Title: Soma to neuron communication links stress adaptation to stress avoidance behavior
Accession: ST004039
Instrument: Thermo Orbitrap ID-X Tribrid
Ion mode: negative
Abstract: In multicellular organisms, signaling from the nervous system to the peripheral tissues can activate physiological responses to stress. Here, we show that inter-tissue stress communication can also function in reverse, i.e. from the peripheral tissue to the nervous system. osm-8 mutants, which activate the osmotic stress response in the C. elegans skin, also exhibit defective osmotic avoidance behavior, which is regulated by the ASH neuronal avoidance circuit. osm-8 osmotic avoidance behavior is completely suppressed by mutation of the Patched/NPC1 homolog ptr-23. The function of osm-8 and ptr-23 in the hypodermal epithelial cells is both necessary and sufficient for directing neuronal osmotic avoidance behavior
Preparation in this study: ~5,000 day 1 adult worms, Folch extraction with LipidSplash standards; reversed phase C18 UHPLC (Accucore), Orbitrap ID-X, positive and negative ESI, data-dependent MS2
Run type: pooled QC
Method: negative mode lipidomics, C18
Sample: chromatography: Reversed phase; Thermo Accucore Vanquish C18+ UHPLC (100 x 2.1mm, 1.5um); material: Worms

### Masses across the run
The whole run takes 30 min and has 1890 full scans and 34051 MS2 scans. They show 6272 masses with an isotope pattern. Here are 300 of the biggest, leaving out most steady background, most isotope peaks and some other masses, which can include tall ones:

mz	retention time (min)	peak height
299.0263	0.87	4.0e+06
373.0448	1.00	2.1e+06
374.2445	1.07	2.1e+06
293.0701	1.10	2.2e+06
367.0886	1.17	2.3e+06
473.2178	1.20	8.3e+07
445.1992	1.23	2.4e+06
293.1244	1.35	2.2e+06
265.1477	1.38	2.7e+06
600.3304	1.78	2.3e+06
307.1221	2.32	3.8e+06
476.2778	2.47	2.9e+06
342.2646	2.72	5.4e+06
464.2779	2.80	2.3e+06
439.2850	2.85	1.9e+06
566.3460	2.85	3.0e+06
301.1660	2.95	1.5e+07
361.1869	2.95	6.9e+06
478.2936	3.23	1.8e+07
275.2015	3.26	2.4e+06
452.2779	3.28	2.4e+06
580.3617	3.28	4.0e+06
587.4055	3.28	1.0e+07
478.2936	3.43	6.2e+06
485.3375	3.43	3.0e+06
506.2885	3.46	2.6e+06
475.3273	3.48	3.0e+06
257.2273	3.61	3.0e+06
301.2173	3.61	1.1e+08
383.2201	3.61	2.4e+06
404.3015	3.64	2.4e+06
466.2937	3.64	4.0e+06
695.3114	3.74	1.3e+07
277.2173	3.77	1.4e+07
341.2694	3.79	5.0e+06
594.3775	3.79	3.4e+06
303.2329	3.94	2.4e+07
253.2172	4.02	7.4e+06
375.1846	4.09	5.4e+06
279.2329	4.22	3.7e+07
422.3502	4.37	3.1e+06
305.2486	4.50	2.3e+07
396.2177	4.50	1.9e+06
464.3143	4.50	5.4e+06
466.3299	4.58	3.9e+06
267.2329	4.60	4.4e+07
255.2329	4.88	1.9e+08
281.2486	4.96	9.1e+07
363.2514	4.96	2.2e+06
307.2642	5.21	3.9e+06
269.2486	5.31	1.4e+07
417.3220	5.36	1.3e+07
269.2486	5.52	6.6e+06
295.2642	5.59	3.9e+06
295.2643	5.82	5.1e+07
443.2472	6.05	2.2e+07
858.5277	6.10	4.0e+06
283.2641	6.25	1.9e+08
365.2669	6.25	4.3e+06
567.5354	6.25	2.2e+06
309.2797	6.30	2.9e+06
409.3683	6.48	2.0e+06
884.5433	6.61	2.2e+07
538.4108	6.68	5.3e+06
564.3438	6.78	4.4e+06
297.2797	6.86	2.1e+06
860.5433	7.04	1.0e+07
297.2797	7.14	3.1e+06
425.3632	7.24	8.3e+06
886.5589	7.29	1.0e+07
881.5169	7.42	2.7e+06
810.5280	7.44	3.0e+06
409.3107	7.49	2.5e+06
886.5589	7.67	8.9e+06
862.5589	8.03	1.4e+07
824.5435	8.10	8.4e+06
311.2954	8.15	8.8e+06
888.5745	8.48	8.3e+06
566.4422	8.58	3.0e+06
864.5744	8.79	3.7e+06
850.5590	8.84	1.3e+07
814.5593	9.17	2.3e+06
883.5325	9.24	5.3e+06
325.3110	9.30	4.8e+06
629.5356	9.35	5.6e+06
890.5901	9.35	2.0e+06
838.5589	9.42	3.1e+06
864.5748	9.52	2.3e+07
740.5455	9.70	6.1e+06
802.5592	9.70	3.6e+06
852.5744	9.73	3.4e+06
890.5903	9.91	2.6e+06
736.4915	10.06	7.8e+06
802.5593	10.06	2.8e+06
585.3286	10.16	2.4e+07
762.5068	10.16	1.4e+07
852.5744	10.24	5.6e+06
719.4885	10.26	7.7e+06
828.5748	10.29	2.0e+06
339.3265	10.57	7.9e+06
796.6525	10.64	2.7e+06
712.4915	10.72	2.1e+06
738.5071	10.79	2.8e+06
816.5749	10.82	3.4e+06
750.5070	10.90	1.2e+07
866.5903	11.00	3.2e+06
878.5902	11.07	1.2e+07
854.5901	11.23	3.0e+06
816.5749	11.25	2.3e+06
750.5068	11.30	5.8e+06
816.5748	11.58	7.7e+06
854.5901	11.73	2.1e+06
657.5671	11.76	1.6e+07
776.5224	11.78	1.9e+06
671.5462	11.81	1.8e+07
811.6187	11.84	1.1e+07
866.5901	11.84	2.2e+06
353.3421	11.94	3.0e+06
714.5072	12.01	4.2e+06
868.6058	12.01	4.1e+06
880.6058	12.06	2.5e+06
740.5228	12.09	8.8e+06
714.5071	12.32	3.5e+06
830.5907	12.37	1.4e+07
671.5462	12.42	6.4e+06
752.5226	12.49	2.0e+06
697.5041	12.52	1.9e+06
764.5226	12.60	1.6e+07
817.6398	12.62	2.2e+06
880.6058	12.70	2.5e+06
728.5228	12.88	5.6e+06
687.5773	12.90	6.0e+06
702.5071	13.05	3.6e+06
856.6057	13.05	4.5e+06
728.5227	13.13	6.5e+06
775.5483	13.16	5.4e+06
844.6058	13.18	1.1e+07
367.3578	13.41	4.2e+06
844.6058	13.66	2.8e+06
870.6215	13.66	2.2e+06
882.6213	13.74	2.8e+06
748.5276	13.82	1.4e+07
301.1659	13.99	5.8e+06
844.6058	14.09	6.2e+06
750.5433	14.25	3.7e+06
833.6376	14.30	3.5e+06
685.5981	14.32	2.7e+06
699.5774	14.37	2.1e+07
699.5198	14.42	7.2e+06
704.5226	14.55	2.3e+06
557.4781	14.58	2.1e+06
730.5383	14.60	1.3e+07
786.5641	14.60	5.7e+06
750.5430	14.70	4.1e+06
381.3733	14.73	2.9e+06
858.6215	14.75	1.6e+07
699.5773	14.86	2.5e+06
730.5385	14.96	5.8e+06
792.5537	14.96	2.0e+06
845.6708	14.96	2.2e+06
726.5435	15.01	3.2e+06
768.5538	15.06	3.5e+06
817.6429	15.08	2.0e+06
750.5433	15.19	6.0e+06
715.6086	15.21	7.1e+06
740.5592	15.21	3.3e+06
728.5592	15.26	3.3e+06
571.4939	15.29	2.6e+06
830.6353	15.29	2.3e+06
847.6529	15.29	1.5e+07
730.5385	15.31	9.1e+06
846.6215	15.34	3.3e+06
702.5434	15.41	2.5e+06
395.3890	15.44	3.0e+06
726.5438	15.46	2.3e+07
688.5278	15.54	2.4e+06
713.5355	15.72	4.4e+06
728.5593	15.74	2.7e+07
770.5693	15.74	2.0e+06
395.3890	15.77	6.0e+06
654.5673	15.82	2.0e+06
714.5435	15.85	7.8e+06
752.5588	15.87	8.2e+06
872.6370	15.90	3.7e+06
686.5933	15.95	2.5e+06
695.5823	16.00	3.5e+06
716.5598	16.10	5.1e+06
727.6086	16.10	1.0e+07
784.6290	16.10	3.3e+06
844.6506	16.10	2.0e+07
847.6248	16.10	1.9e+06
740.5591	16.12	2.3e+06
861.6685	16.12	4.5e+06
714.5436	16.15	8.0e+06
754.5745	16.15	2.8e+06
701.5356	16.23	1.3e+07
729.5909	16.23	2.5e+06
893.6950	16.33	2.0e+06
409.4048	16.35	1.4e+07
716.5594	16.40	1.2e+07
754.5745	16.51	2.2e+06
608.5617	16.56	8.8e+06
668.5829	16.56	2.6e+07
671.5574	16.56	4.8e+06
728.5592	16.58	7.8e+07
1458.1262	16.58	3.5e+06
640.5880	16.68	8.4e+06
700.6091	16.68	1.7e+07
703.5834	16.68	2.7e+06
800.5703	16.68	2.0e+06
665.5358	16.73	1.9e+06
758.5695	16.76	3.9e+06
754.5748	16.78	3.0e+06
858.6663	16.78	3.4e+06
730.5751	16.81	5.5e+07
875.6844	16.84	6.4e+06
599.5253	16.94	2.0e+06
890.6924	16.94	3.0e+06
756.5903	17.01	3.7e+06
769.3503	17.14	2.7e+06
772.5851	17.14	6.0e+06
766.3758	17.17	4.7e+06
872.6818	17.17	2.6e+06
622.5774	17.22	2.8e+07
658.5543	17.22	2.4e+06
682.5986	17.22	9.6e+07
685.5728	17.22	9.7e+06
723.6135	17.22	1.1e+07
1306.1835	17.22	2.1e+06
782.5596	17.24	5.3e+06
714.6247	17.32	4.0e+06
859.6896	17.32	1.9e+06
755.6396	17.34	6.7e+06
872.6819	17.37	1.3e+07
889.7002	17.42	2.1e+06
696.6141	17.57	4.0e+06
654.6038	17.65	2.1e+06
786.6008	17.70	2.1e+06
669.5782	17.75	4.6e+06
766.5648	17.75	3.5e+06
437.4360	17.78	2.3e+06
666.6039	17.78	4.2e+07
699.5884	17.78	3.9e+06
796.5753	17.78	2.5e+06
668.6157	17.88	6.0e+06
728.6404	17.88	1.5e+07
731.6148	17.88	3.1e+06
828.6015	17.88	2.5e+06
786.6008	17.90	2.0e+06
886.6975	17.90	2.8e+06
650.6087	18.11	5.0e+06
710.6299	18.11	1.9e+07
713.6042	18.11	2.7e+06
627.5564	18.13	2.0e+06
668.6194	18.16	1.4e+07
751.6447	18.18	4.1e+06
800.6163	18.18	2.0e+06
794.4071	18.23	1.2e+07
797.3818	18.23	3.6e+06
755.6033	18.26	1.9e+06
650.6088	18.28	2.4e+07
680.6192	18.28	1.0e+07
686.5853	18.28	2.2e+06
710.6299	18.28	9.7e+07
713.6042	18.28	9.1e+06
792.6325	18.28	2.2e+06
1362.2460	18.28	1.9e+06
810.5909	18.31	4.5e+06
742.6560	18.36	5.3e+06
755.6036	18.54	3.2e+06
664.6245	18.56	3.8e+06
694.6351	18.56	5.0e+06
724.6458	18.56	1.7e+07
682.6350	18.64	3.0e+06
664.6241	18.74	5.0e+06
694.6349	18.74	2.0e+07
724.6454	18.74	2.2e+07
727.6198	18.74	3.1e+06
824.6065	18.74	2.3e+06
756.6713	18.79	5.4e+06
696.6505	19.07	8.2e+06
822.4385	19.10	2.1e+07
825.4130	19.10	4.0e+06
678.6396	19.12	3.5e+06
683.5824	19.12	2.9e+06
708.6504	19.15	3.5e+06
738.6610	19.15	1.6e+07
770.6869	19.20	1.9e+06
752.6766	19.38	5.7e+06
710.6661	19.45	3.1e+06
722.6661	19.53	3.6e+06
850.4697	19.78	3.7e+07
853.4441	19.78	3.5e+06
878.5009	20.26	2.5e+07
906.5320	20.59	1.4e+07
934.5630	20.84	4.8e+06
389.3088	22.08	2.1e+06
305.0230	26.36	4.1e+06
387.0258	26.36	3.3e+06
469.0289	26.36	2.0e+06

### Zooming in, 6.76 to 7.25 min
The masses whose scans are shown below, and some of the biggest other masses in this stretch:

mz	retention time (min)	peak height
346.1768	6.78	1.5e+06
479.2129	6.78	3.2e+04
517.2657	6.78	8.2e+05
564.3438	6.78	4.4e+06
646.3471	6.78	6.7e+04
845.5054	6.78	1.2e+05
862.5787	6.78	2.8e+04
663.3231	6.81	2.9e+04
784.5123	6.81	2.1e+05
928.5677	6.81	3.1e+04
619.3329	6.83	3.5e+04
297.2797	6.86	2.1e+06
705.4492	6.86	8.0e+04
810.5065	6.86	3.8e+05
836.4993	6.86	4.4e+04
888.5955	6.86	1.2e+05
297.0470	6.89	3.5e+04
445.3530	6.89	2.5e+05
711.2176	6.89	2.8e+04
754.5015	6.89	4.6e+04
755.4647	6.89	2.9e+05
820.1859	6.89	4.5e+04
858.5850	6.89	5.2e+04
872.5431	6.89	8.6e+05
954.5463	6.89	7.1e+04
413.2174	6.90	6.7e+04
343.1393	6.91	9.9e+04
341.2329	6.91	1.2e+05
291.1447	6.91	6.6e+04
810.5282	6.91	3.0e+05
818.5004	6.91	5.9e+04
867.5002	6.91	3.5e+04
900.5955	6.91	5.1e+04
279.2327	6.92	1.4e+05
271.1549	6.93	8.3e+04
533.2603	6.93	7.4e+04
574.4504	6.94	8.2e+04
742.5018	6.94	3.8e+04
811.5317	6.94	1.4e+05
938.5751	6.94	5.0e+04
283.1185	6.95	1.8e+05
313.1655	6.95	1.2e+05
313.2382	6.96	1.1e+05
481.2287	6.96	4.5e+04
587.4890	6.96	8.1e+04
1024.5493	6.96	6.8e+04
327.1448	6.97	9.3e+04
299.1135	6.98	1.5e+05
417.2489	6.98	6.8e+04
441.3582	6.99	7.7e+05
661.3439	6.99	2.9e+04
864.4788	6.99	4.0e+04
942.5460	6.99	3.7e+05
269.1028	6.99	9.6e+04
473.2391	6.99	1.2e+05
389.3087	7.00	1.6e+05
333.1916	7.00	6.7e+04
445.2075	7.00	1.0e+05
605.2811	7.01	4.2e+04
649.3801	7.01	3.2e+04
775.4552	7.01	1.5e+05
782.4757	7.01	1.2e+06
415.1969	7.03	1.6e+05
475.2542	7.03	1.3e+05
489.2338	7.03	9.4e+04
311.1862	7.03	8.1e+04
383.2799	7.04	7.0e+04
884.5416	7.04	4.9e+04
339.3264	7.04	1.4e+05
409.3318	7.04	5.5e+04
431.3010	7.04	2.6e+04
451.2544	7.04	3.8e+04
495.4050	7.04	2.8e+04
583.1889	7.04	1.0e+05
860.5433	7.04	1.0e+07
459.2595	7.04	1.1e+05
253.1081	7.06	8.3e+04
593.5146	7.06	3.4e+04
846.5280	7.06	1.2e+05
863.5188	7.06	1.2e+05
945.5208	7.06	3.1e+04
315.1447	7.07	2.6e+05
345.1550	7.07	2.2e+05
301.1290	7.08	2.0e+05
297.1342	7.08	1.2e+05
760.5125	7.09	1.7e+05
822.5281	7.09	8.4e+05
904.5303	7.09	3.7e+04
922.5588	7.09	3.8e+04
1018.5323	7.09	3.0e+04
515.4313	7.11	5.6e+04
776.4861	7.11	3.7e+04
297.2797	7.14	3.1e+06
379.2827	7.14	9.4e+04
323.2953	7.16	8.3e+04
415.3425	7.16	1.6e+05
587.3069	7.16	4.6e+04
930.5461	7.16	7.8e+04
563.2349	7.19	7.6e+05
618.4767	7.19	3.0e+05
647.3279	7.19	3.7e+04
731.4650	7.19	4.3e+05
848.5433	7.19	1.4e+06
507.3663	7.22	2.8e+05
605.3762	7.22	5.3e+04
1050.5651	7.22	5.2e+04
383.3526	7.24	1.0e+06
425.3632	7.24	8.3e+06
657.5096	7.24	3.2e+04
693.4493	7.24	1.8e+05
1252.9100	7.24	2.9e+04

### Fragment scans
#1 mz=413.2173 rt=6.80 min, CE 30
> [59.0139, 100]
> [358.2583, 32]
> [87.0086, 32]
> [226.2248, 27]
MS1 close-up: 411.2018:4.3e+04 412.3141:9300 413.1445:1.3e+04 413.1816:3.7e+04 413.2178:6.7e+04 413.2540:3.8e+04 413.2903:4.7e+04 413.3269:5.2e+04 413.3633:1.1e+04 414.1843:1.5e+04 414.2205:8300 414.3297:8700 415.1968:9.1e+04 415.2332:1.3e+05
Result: Ion formula C21H33O8-; adduct and structure open. This ion alone may not settle the call. Confidence 0.94.

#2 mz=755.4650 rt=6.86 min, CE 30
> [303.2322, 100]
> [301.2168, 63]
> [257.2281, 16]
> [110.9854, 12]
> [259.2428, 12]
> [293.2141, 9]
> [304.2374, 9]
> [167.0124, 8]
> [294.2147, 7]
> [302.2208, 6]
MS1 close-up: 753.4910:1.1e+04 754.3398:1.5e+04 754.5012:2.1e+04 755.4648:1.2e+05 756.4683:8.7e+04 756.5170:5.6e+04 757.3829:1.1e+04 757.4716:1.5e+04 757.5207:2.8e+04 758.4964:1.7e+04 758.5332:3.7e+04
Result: Peaks explained: 303.2322 C20H31O2-, 301.2168 C20H29O2-. C44H68O8P-; most likely C44H69O8P as [M-H]-. No structure assigned. Confidence 0.99. Likely class: Glycerophospholipids.
Possible structures for C44H69O8P [M-H]- (probability):
- CCC=CCC=CCC=CCC=CCC=CCCCC(=O)OC(COC(=O)CCCC=CCC=CCC=CCC=CCCCCC)COP(=O)(O)OC (in silico): 0.15
- not listed: 0.85

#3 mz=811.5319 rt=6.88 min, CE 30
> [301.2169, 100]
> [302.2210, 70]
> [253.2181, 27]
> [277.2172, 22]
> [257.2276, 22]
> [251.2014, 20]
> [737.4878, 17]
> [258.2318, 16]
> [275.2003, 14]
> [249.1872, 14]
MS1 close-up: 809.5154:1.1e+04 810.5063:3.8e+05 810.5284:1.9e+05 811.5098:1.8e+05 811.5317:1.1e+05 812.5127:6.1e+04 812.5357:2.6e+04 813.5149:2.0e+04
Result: Best ion formula, uncertain: C44H77NO10P-. Confidence 0.87. Likely class: Glycerophospholipids. What was isolated is the M+1 isotope of that ion. The spectrum may be mixed.

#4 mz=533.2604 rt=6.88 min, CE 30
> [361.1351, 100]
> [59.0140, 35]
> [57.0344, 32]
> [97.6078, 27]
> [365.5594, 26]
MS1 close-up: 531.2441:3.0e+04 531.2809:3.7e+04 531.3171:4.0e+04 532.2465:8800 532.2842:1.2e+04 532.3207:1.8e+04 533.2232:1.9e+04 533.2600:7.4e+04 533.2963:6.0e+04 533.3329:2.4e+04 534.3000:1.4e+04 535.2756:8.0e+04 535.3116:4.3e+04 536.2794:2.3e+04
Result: Ion formula C25H41O12-; adduct and structure open. This ion alone may not settle the call. Confidence 0.90. The spectrum may be mixed.

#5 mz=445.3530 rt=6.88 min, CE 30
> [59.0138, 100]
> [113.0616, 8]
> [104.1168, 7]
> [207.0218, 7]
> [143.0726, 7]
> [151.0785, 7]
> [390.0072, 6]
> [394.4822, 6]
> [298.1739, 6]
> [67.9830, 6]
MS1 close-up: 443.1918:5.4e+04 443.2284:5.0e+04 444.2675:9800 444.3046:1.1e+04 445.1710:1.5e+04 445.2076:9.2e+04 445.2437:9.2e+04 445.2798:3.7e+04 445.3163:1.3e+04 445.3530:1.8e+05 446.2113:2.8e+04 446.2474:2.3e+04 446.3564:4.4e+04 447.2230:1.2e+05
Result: Fragment formulas: 113.0616 C6H9O2-, 59.0138 C2H3O2-. Best ion formula, uncertain: C25H49O6-. Confidence 0.59. The spectrum may be mixed.

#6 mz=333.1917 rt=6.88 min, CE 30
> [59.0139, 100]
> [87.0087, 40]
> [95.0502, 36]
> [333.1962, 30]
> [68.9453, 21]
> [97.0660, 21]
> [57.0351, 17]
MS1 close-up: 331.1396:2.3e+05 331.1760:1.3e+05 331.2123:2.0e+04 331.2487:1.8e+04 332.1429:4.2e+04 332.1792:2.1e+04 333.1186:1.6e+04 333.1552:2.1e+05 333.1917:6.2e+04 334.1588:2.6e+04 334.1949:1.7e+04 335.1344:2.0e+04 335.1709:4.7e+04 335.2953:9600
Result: Best ion formula, uncertain: C16H29O7-. A better scan would help confirm this. Confidence 0.86. The spectrum may be mixed.

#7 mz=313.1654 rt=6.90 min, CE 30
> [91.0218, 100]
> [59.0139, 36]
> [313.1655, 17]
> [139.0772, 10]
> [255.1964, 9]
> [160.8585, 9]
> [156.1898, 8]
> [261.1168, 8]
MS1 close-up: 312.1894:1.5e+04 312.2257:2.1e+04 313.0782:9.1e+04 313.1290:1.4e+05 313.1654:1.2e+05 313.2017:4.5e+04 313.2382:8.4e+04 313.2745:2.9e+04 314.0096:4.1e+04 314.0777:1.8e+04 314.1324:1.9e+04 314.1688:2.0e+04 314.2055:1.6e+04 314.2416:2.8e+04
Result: Best ion formula, uncertain: C16H25O6-. A better scan would help confirm this. Some main peaks are unassigned, so the spectrum may be mixed. The spectrum may be mixed.

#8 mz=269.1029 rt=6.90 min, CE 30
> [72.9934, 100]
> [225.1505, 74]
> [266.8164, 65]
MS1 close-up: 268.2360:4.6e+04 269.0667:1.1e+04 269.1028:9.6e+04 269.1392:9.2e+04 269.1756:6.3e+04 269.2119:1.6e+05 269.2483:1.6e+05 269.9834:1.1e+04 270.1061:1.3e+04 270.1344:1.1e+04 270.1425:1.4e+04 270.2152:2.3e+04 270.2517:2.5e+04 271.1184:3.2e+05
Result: Best ion formula, uncertain: C13H17O6-. The spectrum may be mixed.

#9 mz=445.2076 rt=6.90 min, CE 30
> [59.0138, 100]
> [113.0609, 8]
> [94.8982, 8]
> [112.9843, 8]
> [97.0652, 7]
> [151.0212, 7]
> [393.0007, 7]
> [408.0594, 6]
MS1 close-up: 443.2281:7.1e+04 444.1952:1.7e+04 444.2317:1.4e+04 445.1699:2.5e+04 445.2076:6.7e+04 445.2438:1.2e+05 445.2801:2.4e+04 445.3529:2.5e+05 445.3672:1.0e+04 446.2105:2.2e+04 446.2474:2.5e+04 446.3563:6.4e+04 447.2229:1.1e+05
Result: Best ion formula, uncertain: C21H33O10-. A better scan would help confirm this. Confidence 0.84. The spectrum may be mixed.

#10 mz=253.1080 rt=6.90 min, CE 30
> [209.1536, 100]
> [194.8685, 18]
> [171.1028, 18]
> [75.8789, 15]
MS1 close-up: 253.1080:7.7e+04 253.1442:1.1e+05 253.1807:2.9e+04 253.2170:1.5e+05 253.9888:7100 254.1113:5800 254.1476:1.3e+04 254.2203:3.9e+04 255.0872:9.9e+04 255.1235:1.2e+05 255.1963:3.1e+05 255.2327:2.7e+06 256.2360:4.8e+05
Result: Best ion formula, uncertain: C13H17O5-. This ion alone may not settle the call. The spectrum may be mixed.

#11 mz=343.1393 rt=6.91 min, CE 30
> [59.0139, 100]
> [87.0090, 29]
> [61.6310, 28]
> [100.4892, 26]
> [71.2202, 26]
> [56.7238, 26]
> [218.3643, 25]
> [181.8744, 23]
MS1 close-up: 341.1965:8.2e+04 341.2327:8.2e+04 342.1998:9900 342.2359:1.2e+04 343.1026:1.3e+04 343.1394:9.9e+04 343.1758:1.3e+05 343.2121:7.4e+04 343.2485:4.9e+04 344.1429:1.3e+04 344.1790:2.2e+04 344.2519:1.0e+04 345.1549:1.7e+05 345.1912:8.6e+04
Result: Peaks explained: 87.0090 C3H3O3-, 59.0139 C2H3O2-. Best ion formula, uncertain: C16H23O8-. Some main peaks are unassigned, so the spectrum may be mixed. The spectrum may be mixed.

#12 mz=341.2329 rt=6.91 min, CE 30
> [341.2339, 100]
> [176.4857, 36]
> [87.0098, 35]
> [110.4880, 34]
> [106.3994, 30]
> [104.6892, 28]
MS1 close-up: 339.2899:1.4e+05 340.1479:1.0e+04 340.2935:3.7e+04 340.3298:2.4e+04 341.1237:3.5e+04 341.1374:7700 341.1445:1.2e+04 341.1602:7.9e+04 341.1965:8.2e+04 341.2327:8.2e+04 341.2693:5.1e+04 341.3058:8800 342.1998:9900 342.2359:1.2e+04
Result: Ion formula C19H33O5-; adduct and structure open. A better scan would help confirm this. The spectrum may be mixed.

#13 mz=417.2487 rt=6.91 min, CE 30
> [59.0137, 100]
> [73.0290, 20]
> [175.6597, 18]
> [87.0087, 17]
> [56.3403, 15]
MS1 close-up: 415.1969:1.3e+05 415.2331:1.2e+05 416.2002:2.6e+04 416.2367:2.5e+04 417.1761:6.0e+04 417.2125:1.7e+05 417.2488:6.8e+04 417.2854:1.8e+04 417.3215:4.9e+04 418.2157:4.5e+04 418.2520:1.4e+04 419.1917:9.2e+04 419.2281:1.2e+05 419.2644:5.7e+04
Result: Ion formula C21H37O8-; adduct and structure open. Confidence 0.96. The spectrum may be mixed.

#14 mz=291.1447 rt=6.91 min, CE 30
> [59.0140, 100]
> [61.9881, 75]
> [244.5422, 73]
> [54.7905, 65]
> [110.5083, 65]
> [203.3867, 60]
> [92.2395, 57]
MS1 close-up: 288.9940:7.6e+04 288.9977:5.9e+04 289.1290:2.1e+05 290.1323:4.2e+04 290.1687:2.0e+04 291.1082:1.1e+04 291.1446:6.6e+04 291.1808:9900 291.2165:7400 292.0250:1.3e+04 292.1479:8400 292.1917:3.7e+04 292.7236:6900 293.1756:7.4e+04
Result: Ion formula C13H23O7-; adduct and structure open. This ion alone may not settle the call. Some main peaks are unassigned, so the spectrum may be mixed.

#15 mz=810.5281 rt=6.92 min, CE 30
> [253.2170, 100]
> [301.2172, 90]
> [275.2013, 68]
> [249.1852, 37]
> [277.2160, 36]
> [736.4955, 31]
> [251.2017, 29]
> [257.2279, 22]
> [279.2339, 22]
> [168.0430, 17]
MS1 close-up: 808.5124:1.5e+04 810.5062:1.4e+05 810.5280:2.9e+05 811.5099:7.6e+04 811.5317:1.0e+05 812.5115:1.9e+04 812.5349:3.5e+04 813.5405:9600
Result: Fragments: 301.2172 C20H29O2-, 275.2013 C18H27O2-, 253.2170 C16H29O2-, 249.1852 C16H25O2-. phosphatidylcholine; PC 34:5; C42H74NO8P; [M+CH3COO]-.

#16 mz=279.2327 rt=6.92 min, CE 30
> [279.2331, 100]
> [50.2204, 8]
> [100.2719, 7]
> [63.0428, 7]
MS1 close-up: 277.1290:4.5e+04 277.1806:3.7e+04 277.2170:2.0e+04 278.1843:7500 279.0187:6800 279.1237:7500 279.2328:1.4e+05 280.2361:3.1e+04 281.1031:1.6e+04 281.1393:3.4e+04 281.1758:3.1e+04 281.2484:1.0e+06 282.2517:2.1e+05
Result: Best ion formula, uncertain: C18H31O2-. This ion alone may not settle the call.

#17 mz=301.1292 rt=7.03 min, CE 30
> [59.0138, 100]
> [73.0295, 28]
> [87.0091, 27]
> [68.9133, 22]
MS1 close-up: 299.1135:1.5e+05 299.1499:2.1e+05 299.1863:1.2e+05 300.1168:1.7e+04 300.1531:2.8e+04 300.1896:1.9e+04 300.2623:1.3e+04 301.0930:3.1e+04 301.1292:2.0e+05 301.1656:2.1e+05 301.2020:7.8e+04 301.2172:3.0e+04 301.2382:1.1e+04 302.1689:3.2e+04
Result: Assigned ions: 87.0091 C3H3O3-, 73.0295 C3H5O2-, 59.0138 C2H3O2-. Best ion formula, uncertain: C14H21O7-. Confidence 0.62. The spectrum may be mixed.

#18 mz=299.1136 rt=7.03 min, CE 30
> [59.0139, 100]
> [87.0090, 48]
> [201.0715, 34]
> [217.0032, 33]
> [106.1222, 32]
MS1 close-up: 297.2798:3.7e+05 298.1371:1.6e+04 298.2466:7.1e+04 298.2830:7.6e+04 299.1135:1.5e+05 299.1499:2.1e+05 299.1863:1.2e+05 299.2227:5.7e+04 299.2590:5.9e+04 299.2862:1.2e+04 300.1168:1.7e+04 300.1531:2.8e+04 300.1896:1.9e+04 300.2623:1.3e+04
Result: Best ion formula, uncertain: C14H19O7-. A better scan would help confirm this. Confidence 0.80. The spectrum may be mixed.

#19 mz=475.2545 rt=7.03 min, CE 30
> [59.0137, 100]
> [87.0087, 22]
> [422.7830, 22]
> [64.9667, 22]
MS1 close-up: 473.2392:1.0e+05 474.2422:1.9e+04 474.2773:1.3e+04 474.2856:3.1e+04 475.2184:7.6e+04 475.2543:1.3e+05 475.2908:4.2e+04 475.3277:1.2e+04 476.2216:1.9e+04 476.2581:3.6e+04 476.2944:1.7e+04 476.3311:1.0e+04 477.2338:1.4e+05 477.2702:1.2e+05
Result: Ion formula C23H39O10-; adduct and structure open. A better scan would help confirm this. Confidence 0.94. The spectrum may be mixed.

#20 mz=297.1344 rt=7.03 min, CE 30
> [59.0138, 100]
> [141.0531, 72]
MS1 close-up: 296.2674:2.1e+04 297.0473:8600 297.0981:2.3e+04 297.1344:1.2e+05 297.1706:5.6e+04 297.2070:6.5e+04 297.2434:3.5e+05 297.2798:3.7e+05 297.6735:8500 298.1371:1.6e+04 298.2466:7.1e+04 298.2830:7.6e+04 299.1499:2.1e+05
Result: Best ion formula, uncertain: C15H21O6-. A better scan would help confirm this. Confidence 0.89. The spectrum may be mixed.

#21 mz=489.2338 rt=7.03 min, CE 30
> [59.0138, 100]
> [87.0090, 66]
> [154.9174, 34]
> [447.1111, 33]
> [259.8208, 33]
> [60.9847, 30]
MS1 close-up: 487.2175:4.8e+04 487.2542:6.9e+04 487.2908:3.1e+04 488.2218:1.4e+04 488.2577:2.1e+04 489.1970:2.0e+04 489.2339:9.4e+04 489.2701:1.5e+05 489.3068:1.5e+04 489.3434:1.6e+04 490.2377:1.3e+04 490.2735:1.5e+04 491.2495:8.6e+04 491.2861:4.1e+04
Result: Best ion formula, uncertain: C23H37O11-. A better scan would help confirm this. Confidence 0.86. The spectrum may be mixed.

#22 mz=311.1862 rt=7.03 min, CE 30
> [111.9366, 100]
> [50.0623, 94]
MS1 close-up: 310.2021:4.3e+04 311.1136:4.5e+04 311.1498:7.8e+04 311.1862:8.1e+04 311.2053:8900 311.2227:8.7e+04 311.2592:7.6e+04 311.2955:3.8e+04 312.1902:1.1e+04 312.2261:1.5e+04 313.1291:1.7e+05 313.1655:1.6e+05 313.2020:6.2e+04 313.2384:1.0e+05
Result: Ion formula C17H27O5-; adduct and structure open. A better scan would help confirm this. The spectrum may be mixed.

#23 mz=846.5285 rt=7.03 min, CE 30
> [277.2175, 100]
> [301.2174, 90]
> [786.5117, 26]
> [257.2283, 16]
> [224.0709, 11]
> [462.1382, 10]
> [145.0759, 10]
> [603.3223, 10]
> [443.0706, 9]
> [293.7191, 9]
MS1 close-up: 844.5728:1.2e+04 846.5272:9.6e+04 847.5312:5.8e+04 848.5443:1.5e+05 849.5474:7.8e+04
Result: Peaks explained: 301.2174 C20H29O2-, 277.2175 C18H29O2-, 257.2283 C19H29-. Level 3: PC 18:3_20:5 | C46H76NO8P | [M+HCOO]-.

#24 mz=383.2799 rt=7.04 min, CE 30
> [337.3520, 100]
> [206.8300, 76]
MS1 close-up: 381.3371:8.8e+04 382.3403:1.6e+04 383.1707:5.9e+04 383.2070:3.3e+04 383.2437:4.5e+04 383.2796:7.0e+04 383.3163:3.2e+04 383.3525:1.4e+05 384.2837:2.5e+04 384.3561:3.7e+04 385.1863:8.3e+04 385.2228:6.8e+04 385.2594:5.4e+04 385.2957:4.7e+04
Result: Best ion formula, uncertain: C22H39O5-. A better scan would help confirm this. The spectrum may be mixed.

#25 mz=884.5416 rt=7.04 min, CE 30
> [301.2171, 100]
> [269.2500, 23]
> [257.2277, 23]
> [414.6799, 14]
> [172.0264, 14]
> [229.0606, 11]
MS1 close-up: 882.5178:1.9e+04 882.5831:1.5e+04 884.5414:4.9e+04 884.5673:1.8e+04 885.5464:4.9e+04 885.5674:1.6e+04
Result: Tentatively the lipid PE 44:10 (C49H78NO8P, [M+HCOO]-). A better scan would help confirm this. Confidence 0.67.

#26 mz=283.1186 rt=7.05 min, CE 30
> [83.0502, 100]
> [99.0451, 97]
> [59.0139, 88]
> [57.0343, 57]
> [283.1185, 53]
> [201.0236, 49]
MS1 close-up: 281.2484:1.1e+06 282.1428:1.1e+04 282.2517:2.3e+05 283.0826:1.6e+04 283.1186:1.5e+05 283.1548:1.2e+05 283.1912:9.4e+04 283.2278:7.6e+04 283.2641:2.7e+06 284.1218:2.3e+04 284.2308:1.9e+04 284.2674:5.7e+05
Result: Best ion formula, uncertain: C14H19O6-. A better scan would help confirm this. Confidence 0.90. The spectrum may be mixed.

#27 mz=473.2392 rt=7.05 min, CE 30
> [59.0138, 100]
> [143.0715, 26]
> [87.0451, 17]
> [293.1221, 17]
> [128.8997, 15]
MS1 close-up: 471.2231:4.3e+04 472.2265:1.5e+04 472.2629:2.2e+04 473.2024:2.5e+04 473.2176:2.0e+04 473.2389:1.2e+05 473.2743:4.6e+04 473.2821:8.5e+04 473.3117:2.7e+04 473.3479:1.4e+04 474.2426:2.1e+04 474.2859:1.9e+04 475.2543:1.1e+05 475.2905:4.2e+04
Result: Candidate ion formulas, none certain: C24H41O5S2- 0.13. The spectrum may be mixed.

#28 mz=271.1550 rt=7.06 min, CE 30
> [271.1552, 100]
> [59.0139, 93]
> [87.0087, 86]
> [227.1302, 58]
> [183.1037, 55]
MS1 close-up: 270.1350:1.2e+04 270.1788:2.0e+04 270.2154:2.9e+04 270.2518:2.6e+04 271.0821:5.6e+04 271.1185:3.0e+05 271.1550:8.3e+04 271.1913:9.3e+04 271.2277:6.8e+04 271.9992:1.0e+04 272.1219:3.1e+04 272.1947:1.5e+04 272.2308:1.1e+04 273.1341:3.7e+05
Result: Assigned ions: 87.0087 C3H3O3-, 59.0139 C2H3O2-. Best ion formula, uncertain: C14H23O5-. Confidence 0.67. The spectrum may be mixed.

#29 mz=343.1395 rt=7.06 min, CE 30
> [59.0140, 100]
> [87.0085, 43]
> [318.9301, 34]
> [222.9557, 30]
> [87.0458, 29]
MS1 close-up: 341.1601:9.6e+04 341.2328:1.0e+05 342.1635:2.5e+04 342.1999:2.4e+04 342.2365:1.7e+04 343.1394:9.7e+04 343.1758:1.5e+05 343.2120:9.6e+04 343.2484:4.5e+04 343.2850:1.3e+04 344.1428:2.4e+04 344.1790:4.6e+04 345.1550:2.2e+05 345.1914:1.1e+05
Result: Fragments: 87.0458 C4H7O2-, 87.0085 C3H3O3-, 59.0140 C2H3O2-. Best ion formula, uncertain: C16H23O8-. Confidence 0.85. The spectrum may be mixed.

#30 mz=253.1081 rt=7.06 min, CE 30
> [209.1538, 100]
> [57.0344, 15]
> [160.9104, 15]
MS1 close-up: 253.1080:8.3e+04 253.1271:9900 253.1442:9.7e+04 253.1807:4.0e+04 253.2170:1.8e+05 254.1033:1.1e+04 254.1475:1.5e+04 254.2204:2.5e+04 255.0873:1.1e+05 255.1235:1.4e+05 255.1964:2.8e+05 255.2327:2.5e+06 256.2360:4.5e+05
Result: Best ion formula, uncertain: C13H17O5-. This ion alone may not settle the call. The spectrum may be mixed.

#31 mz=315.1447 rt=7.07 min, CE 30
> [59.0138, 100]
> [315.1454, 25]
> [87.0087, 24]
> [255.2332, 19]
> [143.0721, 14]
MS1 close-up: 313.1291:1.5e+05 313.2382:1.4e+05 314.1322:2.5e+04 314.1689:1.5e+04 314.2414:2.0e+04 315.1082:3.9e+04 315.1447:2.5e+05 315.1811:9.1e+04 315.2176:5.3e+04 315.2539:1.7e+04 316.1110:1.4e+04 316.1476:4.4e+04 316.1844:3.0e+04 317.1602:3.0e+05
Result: Ion formula C15H23O7-; adduct and structure open. A better scan would help confirm this. Confidence 0.93.

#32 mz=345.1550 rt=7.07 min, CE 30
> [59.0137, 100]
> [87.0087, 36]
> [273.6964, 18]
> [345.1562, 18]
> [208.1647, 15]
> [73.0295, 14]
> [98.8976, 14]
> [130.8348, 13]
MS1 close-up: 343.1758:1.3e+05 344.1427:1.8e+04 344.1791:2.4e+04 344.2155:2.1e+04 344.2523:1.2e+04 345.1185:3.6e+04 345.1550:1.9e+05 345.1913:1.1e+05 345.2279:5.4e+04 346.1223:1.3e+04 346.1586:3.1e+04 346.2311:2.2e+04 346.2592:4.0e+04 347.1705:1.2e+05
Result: Best ion formula, uncertain: C16H25O8-. Confidence 0.69. The spectrum may be mixed.

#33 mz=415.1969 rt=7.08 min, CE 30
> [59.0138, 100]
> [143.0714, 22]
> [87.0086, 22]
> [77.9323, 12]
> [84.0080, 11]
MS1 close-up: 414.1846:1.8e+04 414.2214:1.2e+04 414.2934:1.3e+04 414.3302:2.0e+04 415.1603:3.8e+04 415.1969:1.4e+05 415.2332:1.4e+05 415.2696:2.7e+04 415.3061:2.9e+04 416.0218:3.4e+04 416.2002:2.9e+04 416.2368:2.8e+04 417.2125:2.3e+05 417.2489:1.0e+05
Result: Fragments: 143.0714 C7H11O3-, 59.0138 C2H3O2-. Best ion formula, uncertain: C20H31O9-. Confidence 0.71. The spectrum may be mixed.

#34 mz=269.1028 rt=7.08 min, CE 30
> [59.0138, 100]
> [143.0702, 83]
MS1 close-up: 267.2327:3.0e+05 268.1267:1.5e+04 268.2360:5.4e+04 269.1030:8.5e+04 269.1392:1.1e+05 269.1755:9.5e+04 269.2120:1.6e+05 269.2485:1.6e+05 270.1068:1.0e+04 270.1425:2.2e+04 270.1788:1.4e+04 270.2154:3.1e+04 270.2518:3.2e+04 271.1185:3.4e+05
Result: Best ion formula, uncertain: C13H17O6-. This ion alone may not settle the call. Confidence 0.85. The spectrum may be mixed.

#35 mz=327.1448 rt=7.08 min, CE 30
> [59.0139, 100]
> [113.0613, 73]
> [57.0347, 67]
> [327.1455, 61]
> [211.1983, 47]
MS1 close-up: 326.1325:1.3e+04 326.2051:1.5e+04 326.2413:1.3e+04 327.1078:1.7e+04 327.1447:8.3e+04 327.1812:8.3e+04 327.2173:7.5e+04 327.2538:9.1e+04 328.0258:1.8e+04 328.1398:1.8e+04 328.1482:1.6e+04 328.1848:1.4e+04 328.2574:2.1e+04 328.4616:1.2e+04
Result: Fragments: 113.0613 C6H9O2-, 59.0139 C2H3O2-. Best ion formula, uncertain: C16H23O7-. Confidence 0.66. The spectrum may be mixed.

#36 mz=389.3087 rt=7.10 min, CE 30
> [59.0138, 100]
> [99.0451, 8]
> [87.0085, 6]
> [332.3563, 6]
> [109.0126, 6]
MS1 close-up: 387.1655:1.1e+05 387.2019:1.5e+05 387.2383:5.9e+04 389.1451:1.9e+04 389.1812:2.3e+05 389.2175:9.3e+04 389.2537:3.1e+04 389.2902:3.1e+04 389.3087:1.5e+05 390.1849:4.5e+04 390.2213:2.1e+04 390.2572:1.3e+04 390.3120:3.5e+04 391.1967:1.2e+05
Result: Candidate ion formulas, none certain: C22H45O3S- 0.33. The spectrum may be mixed.

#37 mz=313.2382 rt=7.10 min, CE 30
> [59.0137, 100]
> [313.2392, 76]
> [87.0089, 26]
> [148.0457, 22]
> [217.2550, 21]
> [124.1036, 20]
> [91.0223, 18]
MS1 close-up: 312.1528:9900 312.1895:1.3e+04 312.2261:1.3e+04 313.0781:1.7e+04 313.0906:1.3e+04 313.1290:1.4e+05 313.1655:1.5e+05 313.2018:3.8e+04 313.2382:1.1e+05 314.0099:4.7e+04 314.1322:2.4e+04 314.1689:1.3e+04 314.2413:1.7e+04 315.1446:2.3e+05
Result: Ion formula C18H33O4-; adduct and structure open. A better scan would help confirm this. Confidence 0.91. The spectrum may be mixed.

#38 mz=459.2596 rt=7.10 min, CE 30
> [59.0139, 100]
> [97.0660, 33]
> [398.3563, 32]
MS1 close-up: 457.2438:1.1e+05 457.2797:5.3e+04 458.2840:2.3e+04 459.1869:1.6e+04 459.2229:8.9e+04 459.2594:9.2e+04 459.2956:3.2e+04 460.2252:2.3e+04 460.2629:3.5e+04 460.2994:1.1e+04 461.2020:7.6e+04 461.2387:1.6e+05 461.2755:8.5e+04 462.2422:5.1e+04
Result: Best ion formula, uncertain: C23H39O9-. A better scan would help confirm this. Confidence 0.87. The spectrum may be mixed.

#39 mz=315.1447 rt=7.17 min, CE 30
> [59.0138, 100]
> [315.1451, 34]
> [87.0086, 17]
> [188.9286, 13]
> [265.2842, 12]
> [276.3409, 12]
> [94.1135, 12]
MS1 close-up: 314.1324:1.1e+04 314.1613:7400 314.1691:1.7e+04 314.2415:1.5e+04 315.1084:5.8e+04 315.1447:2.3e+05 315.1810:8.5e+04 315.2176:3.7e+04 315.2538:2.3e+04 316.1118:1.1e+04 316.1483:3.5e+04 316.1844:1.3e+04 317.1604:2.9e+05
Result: Ion formula C15H23O7-; adduct and structure open. A better scan would help confirm this. Confidence 0.93.

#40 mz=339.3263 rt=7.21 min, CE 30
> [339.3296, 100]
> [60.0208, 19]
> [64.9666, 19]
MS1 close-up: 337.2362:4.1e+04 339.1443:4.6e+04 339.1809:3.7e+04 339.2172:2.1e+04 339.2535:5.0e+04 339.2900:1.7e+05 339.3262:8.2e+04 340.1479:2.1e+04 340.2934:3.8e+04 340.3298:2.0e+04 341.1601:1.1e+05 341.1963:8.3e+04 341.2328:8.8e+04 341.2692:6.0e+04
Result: Best ion formula, uncertain: C22H43O2-. A better scan would help confirm this. Confidence 0.88. The spectrum may be mixed.

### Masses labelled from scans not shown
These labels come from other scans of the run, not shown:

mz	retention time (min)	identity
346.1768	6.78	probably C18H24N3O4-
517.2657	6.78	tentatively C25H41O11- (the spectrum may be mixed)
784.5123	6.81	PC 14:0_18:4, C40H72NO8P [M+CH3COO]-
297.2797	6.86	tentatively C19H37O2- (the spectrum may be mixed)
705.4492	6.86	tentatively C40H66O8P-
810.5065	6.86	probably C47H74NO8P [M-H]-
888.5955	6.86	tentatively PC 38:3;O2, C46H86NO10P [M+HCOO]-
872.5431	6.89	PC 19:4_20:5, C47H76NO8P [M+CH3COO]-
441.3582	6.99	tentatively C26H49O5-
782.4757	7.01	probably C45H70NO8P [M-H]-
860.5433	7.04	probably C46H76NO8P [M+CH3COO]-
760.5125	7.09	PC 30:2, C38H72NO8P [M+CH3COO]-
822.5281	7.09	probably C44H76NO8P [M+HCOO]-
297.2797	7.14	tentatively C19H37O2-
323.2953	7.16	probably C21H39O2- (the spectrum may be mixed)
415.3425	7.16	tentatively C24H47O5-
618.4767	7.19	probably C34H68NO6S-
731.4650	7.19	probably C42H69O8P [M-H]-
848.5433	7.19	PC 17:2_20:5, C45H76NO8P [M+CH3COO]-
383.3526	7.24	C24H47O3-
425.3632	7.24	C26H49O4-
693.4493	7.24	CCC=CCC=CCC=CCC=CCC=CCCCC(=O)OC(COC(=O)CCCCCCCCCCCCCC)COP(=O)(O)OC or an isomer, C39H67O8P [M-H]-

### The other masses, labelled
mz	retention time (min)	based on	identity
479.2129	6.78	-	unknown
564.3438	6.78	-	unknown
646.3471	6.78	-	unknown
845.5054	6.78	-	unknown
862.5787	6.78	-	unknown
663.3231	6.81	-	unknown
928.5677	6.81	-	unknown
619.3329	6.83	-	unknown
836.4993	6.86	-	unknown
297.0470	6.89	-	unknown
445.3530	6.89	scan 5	tentatively C25H49O6- (the spectrum may be mixed)
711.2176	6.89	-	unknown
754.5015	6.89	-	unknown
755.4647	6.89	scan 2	probably C44H69O8P [M-H]-
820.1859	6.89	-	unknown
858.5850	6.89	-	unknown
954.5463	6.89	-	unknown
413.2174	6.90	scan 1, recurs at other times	probably C21H33O8- (perhaps background, or a peak's tail)
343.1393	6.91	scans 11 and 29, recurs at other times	tentatively C16H23O8- (the spectrum may be mixed) (perhaps background, or a peak's tail)
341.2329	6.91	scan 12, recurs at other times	probably C19H33O5- (the spectrum may be mixed) (perhaps background, or a peak's tail)
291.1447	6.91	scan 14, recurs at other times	probably C13H23O7- (the spectrum may be mixed) (perhaps background, or a peak's tail)
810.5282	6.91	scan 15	PC 34:5, C42H74NO8P [M+CH3COO]-
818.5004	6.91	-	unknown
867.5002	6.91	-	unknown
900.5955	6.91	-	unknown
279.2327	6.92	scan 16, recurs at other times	tentatively C18H31O2- (perhaps background, or a peak's tail)
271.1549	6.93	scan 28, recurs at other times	tentatively C14H23O5- (the spectrum may be mixed) (perhaps background, or a peak's tail)
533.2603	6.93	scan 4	probably C25H41O12- (the spectrum may be mixed)
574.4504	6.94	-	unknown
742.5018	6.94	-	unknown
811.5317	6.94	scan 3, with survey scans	probably an isotope peak of 810.5282
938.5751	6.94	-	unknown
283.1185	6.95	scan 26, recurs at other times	tentatively C14H19O6- (the spectrum may be mixed) (perhaps background, or a peak's tail)
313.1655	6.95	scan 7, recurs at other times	tentatively C16H25O6- (the spectrum may be mixed) (perhaps background, or a peak's tail)
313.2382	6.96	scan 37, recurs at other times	probably C18H33O4- (the spectrum may be mixed) (perhaps background, or a peak's tail)
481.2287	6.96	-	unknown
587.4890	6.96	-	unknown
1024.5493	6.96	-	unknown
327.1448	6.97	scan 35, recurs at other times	tentatively C16H23O7- (the spectrum may be mixed) (perhaps background, or a peak's tail)
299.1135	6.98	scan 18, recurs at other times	tentatively C14H19O7- (the spectrum may be mixed) (perhaps background, or a peak's tail)
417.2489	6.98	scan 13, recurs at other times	C21H37O8- (the spectrum may be mixed) (perhaps background, or a peak's tail)
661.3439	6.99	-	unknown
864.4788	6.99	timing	probably [M-H+CH3COONa]- of the molecule that gives 782.4757 (C45H70NO8P)
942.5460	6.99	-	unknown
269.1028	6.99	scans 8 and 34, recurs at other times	tentatively C13H17O6- (the spectrum may be mixed) (perhaps background, or a peak's tail)
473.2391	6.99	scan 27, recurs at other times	unknown (perhaps background, or a peak's tail)
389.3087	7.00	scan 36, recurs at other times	unknown (perhaps background, or a peak's tail)
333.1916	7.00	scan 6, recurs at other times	tentatively C16H29O7- (the spectrum may be mixed) (perhaps background, or a peak's tail)
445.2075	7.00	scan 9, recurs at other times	tentatively C21H33O10- (the spectrum may be mixed) (perhaps background, or a peak's tail)
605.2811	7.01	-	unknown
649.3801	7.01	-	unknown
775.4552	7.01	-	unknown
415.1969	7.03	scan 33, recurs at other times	tentatively C20H31O9- (the spectrum may be mixed) (perhaps background, or a peak's tail)
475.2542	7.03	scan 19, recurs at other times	probably C23H39O10- (the spectrum may be mixed) (perhaps background, or a peak's tail)
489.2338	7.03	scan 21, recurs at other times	tentatively C23H37O11- (the spectrum may be mixed) (perhaps background, or a peak's tail)
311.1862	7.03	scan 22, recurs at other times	probably C17H27O5- (the spectrum may be mixed) (perhaps background, or a peak's tail)
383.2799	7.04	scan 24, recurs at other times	tentatively C22H39O5- (the spectrum may be mixed) (perhaps background, or a peak's tail)
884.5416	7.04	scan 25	tentatively PE 44:10, C49H78NO8P [M+HCOO]-
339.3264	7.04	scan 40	tentatively C22H43O2- (the spectrum may be mixed)
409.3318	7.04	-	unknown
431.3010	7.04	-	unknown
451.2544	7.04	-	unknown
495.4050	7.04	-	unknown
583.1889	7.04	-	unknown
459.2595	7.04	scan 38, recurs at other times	tentatively C23H39O9- (the spectrum may be mixed) (perhaps background, or a peak's tail)
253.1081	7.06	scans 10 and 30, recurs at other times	tentatively C13H17O5- (the spectrum may be mixed) (perhaps background, or a peak's tail)
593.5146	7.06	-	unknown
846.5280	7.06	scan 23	PC 18:3_20:5, C46H76NO8P [M+HCOO]-
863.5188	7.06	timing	probably [M+NO3]- of the molecule that gives 846.5280 (PC 18:3_20:5)
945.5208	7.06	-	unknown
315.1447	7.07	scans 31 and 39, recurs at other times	probably C15H23O7- (perhaps background, or a peak's tail)
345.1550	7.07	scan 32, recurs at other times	tentatively C16H25O8- (the spectrum may be mixed) (perhaps background, or a peak's tail)
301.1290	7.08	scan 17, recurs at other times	tentatively C14H21O7- (the spectrum may be mixed) (perhaps background, or a peak's tail)
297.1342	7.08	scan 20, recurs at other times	tentatively C15H21O6- (the spectrum may be mixed) (perhaps background, or a peak's tail)
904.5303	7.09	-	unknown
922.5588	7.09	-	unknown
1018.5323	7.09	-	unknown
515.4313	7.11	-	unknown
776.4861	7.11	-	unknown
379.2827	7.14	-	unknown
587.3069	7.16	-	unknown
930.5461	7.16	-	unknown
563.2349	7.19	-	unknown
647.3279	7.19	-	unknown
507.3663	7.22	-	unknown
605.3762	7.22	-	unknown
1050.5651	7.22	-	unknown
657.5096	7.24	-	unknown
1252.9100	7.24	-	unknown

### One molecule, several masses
- At 7.01 min, 2 masses probably come from one molecule, C45H70NO8P: 782.4757 [M-H]- and 864.4788 [M-H+CH3COONa]-.
- At 7.06 min, 2 masses probably come from one molecule, PC 18:3_20:5 (C46H76NO8P): 846.5280 [M+HCOO]- and 863.5188 [M+NO3]-.